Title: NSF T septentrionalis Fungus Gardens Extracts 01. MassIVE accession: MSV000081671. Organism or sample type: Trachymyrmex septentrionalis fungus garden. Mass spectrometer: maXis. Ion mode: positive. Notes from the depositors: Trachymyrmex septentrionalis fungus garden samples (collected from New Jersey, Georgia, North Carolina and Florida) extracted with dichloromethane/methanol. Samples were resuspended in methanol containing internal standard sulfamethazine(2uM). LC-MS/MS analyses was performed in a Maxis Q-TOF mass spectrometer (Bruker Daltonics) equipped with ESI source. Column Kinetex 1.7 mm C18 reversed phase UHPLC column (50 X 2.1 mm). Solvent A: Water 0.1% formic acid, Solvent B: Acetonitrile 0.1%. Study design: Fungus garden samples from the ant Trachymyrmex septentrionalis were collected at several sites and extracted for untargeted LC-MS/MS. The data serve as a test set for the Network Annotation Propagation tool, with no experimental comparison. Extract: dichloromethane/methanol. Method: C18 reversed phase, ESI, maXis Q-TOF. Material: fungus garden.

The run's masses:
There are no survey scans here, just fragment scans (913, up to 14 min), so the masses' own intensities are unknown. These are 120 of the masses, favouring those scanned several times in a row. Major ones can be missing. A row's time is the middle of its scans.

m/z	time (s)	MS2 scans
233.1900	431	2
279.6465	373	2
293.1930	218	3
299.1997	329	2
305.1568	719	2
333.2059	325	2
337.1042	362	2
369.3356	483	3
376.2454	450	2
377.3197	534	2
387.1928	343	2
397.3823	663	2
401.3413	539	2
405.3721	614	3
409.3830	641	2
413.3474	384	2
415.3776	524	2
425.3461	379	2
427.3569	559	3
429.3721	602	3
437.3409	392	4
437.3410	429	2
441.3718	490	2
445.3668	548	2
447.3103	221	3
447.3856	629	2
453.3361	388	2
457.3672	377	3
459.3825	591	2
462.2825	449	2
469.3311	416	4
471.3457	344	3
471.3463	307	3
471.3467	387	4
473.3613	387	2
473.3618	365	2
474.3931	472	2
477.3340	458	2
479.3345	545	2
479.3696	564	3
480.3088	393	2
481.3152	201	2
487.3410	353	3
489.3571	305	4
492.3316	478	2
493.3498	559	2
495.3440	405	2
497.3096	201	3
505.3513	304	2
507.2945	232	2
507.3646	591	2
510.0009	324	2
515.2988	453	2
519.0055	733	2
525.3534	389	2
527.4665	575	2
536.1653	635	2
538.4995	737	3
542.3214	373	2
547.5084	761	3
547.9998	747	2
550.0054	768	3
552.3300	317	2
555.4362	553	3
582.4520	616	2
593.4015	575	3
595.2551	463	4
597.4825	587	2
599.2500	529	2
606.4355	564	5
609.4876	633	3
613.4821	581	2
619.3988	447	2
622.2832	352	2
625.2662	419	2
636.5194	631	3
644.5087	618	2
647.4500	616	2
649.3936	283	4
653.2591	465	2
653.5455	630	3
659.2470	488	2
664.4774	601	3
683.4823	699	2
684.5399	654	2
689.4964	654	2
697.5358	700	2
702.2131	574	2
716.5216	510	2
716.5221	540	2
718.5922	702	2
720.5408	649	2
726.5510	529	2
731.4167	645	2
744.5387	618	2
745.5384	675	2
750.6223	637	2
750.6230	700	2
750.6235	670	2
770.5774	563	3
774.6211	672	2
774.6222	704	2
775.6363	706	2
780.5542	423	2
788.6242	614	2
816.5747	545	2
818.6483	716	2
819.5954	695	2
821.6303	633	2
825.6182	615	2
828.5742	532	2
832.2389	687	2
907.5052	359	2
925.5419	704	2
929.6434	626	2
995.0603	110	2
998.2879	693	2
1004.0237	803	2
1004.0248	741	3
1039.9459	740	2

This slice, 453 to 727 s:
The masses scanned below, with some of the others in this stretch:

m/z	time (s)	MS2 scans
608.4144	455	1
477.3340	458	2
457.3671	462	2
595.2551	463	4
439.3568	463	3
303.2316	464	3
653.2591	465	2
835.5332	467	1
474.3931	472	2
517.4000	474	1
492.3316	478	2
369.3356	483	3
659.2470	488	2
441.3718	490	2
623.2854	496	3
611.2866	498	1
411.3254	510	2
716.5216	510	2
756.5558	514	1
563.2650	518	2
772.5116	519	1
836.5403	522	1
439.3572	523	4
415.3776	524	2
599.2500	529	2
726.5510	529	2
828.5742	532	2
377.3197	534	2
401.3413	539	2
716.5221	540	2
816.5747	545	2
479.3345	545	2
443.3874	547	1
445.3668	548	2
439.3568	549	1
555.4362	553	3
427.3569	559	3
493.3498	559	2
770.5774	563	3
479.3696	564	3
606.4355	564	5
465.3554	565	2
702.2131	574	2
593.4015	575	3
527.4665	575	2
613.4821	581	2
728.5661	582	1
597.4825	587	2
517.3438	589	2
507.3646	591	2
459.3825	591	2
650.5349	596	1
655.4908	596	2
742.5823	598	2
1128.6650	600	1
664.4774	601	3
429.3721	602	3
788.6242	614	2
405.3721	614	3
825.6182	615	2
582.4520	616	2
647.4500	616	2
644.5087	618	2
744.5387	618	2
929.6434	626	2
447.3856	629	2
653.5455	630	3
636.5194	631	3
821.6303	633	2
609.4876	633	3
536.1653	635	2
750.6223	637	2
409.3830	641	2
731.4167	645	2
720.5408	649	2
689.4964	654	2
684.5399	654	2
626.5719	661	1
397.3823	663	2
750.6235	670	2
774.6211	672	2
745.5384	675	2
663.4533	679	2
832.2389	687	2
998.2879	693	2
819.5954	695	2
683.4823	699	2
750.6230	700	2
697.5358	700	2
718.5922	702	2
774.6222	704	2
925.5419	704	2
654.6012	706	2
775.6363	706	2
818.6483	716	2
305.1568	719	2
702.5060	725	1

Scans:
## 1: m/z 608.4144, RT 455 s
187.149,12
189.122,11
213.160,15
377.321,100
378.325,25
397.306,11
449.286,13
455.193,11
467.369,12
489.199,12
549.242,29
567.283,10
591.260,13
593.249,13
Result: Best ion formula, uncertain: C34H58NO8+. This scan alone may not settle the call. Much of the strong signal is not assigned to this ion.

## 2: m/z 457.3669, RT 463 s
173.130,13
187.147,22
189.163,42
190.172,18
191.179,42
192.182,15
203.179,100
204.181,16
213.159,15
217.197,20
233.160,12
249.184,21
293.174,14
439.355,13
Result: The ion is C30H49O3+. Likely class: Prenol lipids.
Chance of each structure for C30H48O3 [M+H]+:
  Katonic acid, CC1(C(=O)O)CCC2(C)CCC3(C)C(=CCC4C5(C)CCC(O)C(C)(C)C5CCC43C)C2C1 0.21
  Oleanolic acid, CC1(C)CCC2(C(=O)O)CCC3(C)C(=CCC4C5(C)CCC(O)C(C)(C)C5CCC43C)C2C1 0.11
  something else 0.68
Peaks:
  187.147 C14H19+
  189.163 C14H21+
  190.172 C14H22+•
  191.179 C14H23+
  203.179 C15H23+
  249.184 C16H25O2+
  439.355 C30H47O2+

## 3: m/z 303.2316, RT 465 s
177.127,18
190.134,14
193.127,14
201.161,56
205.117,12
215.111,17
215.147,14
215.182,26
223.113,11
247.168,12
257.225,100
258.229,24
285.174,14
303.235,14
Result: Best ion formula, uncertain: C20H31O2+. Much of the strong signal is not assigned to this ion.

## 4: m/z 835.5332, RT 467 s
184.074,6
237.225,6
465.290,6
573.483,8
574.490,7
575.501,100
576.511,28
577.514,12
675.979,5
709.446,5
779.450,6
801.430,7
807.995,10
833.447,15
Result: Likely the lipid PI 34:2 (C43H79O13P, [M+H]+).
Peaks:
  575.501 C37H67O4+
  576.511 C37H68O4+•

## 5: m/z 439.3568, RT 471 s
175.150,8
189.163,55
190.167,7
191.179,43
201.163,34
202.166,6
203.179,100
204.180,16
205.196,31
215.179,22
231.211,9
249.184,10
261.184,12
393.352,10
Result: The ion is C30H47O2+. Likely class: Prenol lipids.
Peaks:
  189.163 C14H21+
  191.179 C14H23+
  201.163 C15H21+
  203.179 C15H23+
  205.196 C15H25+
  215.179 C16H23+
  231.211 C17H27+
  249.184 C16H25O2+
  261.184 C17H25O2+
  393.352 C29H45+

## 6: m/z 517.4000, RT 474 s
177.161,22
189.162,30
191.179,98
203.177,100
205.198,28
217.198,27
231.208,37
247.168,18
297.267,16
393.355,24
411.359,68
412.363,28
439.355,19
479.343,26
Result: Best ion formula, uncertain: C31H53N2O4+.

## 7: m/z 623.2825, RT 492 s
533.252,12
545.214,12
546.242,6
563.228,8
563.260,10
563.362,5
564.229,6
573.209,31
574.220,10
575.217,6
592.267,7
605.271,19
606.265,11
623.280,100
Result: Best ion formula, uncertain: C33H44NaO10+.

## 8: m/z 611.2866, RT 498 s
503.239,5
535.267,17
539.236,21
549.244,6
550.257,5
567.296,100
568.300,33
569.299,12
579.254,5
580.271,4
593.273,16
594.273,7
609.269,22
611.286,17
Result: C35H39N4O6+; most likely C35H38N4O6 as [M+H]+. No structure assigned. Likely class: Tetrapyrroles and derivatives.
Chance of each structure for C35H38N4O6 [M+H]+:
  CCC1c2cc3[nH]c4c(c3C)C(=O)C(C(=O)O)c4c3nc(cc4[nH]c(cc(n2)C1C)c(C(C)=O)c4C)C(C)C3CCC(=O)OC 0.23
  something else 0.77
Peaks:
  567.296 C34H39N4O4+
  593.273 C35H37N4O5+
  611.286 precursor

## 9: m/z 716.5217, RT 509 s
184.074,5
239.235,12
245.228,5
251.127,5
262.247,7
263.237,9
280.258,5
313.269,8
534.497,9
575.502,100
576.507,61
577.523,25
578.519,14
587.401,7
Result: The ion is C39H75NO8P+. Likely class: Glycerophospholipids.
Peaks:
  184.074 C5H15NO4P+
  251.127 C14H19O4+
  263.237 C18H31O+
  575.502 C37H67O4+

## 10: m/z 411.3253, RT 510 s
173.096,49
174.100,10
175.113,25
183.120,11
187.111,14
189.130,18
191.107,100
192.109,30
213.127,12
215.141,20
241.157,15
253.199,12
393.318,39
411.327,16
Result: The ion is C28H43O2+. Likely class: Steroids and steroid derivatives.
Peaks:
  173.096 C12H13O+
  187.111 C13H15O+
  191.107 C12H15O2+
  213.127 C15H17O+
  411.327 precursor

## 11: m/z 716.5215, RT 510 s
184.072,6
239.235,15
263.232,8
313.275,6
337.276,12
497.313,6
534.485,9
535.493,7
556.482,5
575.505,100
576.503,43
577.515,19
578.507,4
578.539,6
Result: The ion is C39H75NO8P+. Likely class: Glycerophospholipids.
Peaks:
  313.275 C19H37O3+
  337.276 C24H35N+•
  556.482 C33H67NO3P+
  575.505 C37H67O4+

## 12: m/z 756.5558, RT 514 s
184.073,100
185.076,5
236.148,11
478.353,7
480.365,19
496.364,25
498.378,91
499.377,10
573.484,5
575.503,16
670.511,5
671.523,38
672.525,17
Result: phosphatidylcholine; PC 34:3; C42H78NO8P; [M+H]+.
Peaks:
  184.073 C5H15NO4P+
  236.148 C10H22NO5+
  478.353 C28H48NO5+
  499.377 C25H56O7P+
  573.484 C37H65O4+
  575.503 C37H67O4+

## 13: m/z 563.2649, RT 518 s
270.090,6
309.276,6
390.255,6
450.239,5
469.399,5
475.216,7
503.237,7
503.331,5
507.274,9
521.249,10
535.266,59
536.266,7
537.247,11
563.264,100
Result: Best ion formula, uncertain: C34H35N4O4+.

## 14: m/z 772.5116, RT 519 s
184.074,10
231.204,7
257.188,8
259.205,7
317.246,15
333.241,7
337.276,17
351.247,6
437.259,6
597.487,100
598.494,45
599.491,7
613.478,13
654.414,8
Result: Best ion formula, uncertain: C41H75NO10P+. Likely class: Glycerophospholipids.
Peaks:
  184.074 C5H15NO4P+
  259.205 C18H27O+
  317.246 C21H33O2+
  333.241 C21H33O3+
  337.276 C24H35N+•
  613.478 C32H70O8P+
  654.414 C35H61NO8P+

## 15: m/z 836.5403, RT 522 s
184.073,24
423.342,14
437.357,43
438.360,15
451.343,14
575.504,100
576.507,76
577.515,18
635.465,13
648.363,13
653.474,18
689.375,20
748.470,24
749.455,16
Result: Tentatively the lipid PC 38:7;O2 (C46H78NO10P, [M+H]+). This scan alone may not settle the call.
Peaks:
  184.073 C5H15NO4P+
  451.343 C27H47O5+
  575.504 C37H67O4+
  648.363 C35H55NO8P+
  748.470 C45H67NO6P+

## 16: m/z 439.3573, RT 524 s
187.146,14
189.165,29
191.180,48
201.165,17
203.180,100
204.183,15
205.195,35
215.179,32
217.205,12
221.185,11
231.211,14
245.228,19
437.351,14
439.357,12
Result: The ion is C30H47O2+. Likely class: Prenol lipids.
Peaks:
  191.180 C14H23+
  203.180 C15H23+
  205.195 C15H25+
  215.179 C16H23+
  231.211 C17H27+

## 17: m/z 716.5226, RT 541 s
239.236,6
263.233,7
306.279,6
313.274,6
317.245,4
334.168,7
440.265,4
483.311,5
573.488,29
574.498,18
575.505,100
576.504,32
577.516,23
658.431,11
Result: Fragments are those of a phosphatidylethanolamine. Mass fits PE 34:2, C39H74NO8P, as [M+H]+.
Peaks:
  239.236 C16H31O+
  306.279 C20H36NO+
  313.274 C19H37O3+
  573.488 C37H65O4+
  575.505 C37H67O4+

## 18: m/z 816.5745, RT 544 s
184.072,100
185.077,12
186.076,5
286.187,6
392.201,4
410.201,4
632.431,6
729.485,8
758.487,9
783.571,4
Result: The ion is C44H83NO10P+. Likely class: Glycerophospholipids.

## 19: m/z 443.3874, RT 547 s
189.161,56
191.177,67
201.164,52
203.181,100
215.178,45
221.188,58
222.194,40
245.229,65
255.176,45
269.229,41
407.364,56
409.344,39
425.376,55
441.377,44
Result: The ion is C30H51O2+. Much of the strong signal is not assigned to this ion.

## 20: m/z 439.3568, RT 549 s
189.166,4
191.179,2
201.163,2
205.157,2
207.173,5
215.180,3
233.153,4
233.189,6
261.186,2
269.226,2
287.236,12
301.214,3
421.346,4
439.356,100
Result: The ion is C30H47O2+.
Peaks:
  191.179 C14H23+
  201.163 C15H21+
  215.180 C16H23+
  233.153 C15H21O2+
  233.189 C16H25O+
  269.226 C20H29+
  287.236 C20H31O+
  421.346 C30H45O+
  439.356 precursor

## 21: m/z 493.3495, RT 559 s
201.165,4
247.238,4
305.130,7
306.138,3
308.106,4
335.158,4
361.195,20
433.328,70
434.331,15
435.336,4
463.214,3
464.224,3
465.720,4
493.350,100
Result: Best ion formula, uncertain: C27H50NaO6+.
Peaks:
  201.165 C15H21+
  433.328 C25H46NaO4+
  493.350 precursor

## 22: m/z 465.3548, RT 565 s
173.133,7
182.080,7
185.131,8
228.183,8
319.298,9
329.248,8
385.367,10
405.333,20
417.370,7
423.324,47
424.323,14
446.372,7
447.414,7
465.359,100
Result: Neutral losses: C2H4O2 to 405.333, C6H10O4 to 319.298.

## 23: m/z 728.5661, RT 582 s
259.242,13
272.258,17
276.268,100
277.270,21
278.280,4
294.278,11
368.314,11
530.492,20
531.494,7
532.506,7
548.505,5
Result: [M+H]+ of HexCer 35:2;O3, C41H77NO9.
Peaks:
  259.242 C19H31+
  272.258 C16H34NO2+
  276.268 C19H34N+
  294.278 C19H36NO+
  368.314 C22H42NO3+
  530.492 C35H64NO2+
  532.506 C35H66NO2+
  548.505 C35H66NO3+

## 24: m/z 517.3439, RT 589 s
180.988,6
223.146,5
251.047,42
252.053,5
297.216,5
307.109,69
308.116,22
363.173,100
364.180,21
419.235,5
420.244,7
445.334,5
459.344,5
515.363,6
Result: C31H50O4P+; most likely C31H49O4P as [M+H]+. No structure assigned. Likely class: Organic phosphoric acids and derivatives.
Chance of each structure for C31H49O4P [M+H]+:
  CC(C)OP(=O)(Oc1ccc(C(C)(C)C)cc1C(C)(C)C)Oc1ccc(C(C)(C)C)cc1C(C)(C)C (in silico) 0.14
  CCCOP(=O)(Oc1ccc(C(C)(C)C)cc1C(C)(C)C)Oc1ccc(C(C)(C)C)cc1C(C)(C)C (in silico) 0.06
  something else 0.80
Peaks:
  223.146 C10H24O3P+
  251.047 C12H12O4P+
  307.109 C16H20O4P+
  308.116 C16H21O4P+•
  363.173 C20H28O4P+
  419.235 C24H36O4P+

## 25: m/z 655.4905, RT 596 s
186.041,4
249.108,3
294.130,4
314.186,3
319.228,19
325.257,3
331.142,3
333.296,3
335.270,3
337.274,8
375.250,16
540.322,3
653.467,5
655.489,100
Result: Best ion formula, uncertain: C39H68NaO6+.

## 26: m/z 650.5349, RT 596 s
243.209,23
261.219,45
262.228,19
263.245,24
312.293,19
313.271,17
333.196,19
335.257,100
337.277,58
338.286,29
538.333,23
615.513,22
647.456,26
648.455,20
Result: The ion is C39H72NO6+. This scan alone may not settle the call.

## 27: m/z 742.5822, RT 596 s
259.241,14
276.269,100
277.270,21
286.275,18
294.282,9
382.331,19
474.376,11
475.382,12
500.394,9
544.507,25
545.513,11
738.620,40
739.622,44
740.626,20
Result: [M+H]+ of HexCer 36:2;O3, C42H79NO9.
Peaks:
  259.241 C19H31+
  276.269 C19H34N+
  286.275 C17H36NO2+
  382.331 C23H44NO3+
  474.376 C26H52NO6+
  500.394 C28H54NO6+
  544.507 C36H66NO2+

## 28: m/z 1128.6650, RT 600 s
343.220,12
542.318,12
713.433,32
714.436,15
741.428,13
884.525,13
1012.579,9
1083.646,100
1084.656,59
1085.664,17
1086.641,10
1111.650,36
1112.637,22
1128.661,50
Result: Tentatively CC1OC(=O)C(C(C)C)NC(=O)C(C(C)C)NC(=O)C(C(C)C)OC(=O)C(C)OC(=O)C(C(C)C)NC(=O)C(C(C)C)OC(=O)C(C(C)C)NC(=O)C(C)OC(=O)C(C(C)C)NC(=O)C(C(C)C)OC(=O)C(C(C)C)NC1=O or a related isomer (C54H90N6O18, [M+NH4]+).
Peaks:
  343.220 C12H31N4O7+
  884.525 C43H74N5O14+
  1083.646 C53H91N6O17+
  1084.656 C53H92N6O17+•
  1086.641 C53H92N5O18+
  1112.637 C53H90N7O18+
  1128.661 precursor

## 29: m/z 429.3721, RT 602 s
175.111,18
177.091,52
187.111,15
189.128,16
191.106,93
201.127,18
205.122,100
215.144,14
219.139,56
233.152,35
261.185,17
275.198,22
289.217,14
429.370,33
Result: The ion is C29H49O2+.
Peaks:
  175.111 C12H15O+
  177.091 C11H13O2+
  187.111 C13H15O+
  189.128 C13H17O+
  191.106 C12H15O2+
  201.127 C14H17O+
  205.122 C13H17O2+
  215.144 C15H19O+
  219.139 C14H19O2+
  261.185 C17H25O2+
  289.217 C19H29O2+
  429.370 precursor

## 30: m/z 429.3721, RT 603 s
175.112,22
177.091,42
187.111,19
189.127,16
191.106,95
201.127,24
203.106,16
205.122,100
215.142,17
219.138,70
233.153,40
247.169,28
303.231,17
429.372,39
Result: The ion is C29H49O2+.
Peaks:
  175.112 C12H15O+
  177.091 C11H13O2+
  189.127 C13H17O+
  191.106 C12H15O2+
  201.127 C14H17O+
  203.106 C13H15O2+
  205.122 C13H17O2+
  215.142 C15H19O+
  219.138 C14H19O2+
  233.153 C15H21O2+
  247.169 C16H23O2+
  303.231 C20H31O2+
  429.372 precursor

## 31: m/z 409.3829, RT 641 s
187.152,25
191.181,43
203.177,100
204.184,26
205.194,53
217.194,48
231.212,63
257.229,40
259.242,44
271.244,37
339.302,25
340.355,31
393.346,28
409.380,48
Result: Best ion formula, uncertain: C30H49+. This scan alone may not settle the call. Much of the strong signal is not assigned to this ion.

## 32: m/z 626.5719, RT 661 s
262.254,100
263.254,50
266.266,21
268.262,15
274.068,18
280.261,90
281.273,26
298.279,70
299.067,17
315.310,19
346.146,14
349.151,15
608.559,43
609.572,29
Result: Likely the lipid Cer 38:1;O4 (C38H75NO5, [M+H]+). Much of the strong signal is not assigned to this ion.

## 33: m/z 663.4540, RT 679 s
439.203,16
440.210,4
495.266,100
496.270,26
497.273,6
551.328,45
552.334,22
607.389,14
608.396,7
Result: [M+H]+ of Tris(2,4-di-tert-butylphenyl)phosphate (C42H63O4P); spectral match. CC(C)(C)c1ccc(OP(=O)(Oc2ccc(C(C)(C)C)cc2C(C)(C)C)Oc2ccc(C(C)(C)C)cc2C(C)(C)C)c(C(C)(C)C)c1. Belongs to Organic acids and derivatives > Organic phosphoric acids and derivatives.
Peaks:
  439.203 C26H32O4P+
  495.266 C30H40O4P+
  551.328 C34H48O4P+
  607.389 C38H56O4P+

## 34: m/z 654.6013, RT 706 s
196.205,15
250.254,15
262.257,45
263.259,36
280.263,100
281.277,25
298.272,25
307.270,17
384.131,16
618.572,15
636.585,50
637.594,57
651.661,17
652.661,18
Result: Likely the lipid Cer 40:1;O4 (C40H79NO5, [M+H]+). Much of the strong signal is not assigned to this ion.

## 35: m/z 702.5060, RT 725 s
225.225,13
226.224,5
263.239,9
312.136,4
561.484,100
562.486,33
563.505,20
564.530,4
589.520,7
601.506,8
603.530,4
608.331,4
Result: [M+H]+ of PE 33:2, C38H72NO8P (rule-based lipid annotation).
Peaks:
  312.136 C15H23NO4P+
  563.505 C36H67O4+

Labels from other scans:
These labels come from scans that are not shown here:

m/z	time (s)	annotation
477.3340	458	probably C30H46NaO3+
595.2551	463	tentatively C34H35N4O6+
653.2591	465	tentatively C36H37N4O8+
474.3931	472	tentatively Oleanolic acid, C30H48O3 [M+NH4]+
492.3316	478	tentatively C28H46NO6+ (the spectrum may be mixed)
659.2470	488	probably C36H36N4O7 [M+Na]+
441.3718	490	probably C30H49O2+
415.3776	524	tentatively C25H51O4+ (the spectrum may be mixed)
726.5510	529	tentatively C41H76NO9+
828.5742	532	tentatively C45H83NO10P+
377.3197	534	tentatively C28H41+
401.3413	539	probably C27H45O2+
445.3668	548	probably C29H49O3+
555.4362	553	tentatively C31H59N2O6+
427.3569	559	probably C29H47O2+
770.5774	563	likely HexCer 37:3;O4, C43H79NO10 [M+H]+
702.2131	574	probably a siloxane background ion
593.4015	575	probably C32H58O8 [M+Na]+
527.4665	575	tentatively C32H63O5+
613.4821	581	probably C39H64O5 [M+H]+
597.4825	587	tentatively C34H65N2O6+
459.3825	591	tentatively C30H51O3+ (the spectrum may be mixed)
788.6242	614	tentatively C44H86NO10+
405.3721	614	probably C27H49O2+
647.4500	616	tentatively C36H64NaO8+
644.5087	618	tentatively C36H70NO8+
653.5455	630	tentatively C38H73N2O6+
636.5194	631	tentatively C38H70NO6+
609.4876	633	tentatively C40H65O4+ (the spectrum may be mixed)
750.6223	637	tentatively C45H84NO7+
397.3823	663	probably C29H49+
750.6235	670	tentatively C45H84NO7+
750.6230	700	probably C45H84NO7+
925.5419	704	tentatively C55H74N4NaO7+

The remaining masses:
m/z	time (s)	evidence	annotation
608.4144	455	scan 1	tentatively C34H58NO8+ (the spectrum may be mixed)
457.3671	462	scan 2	C30H49O3+
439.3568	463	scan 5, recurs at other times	C30H47O2+ (perhaps background, or a peak's tail)
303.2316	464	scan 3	tentatively C20H31O2+ (the spectrum may be mixed)
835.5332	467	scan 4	likely PI 34:2, C43H79O13P [M+H]+
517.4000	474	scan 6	tentatively C31H53N2O4+
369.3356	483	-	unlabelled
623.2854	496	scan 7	tentatively C33H44NaO10+
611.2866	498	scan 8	probably C35H38N4O6 [M+H]+
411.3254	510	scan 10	C28H43O2+
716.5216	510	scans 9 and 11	C39H75NO8P+
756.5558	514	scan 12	PC 34:3, C42H78NO8P [M+H]+
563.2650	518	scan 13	tentatively C34H35N4O4+
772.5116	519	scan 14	tentatively C41H75NO10P+
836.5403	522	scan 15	tentatively PC 38:7;O2, C46H78NO10P [M+H]+
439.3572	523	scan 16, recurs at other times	C30H47O2+ (perhaps background, or a peak's tail)
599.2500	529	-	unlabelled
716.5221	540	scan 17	PE 34:2, C39H74NO8P [M+H]+
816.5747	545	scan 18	C44H83NO10P+
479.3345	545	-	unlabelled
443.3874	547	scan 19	probably C30H51O2+ (the spectrum may be mixed)
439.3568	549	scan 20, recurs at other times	C30H47O2+ (perhaps background, or a peak's tail)
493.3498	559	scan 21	tentatively C27H50NaO6+
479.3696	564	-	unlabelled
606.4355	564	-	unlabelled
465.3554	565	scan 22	unlabelled
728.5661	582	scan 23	HexCer 35:2;O3, C41H77NO9 [M+H]+
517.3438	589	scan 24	probably C31H49O4P [M+H]+
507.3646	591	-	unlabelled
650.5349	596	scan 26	probably C39H72NO6+
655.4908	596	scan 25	tentatively C39H68NaO6+
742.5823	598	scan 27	HexCer 36:2;O3, C42H79NO9 [M+H]+
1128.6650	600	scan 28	tentatively CC1OC(=O)C(C(C)C)NC(=O)C(C(C)C)NC(=O)C(C(C)C)OC(=O)C(C)OC(=O)C(C(C)C)NC(=O)C(C(C)C)OC(=O)C(C(C)C)NC(=O)C(C)OC(=O)C(C(C)C)NC(=O)C(C(C)C)OC(=O)C(C(C)C)NC1=O or an isomer, C54H90N6O18 [M+NH4]+
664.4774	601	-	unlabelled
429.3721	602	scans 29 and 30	C29H49O2+
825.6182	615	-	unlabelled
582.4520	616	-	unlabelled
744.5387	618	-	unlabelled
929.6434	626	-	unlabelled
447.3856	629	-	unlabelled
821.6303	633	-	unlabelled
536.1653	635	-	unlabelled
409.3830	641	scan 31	tentatively C30H49+ (the spectrum may be mixed)
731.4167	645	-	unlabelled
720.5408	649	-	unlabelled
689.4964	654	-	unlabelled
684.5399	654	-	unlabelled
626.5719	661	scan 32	likely Cer 38:1;O4, C38H75NO5 [M+H]+ (the spectrum may be mixed)
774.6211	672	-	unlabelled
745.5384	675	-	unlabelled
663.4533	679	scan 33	putatively Tris(2,4-di-tert-butylphenyl)phosphate, C42H63O4P [M+H]+, usually a lab contaminant
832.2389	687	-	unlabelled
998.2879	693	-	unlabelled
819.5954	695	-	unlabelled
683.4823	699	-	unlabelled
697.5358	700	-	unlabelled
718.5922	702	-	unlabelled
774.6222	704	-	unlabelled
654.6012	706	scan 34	likely Cer 40:1;O4, C40H79NO5 [M+H]+ (the spectrum may be mixed)
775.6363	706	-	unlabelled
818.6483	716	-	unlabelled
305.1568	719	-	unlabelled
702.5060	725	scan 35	PE 33:2, C38H72NO8P [M+H]+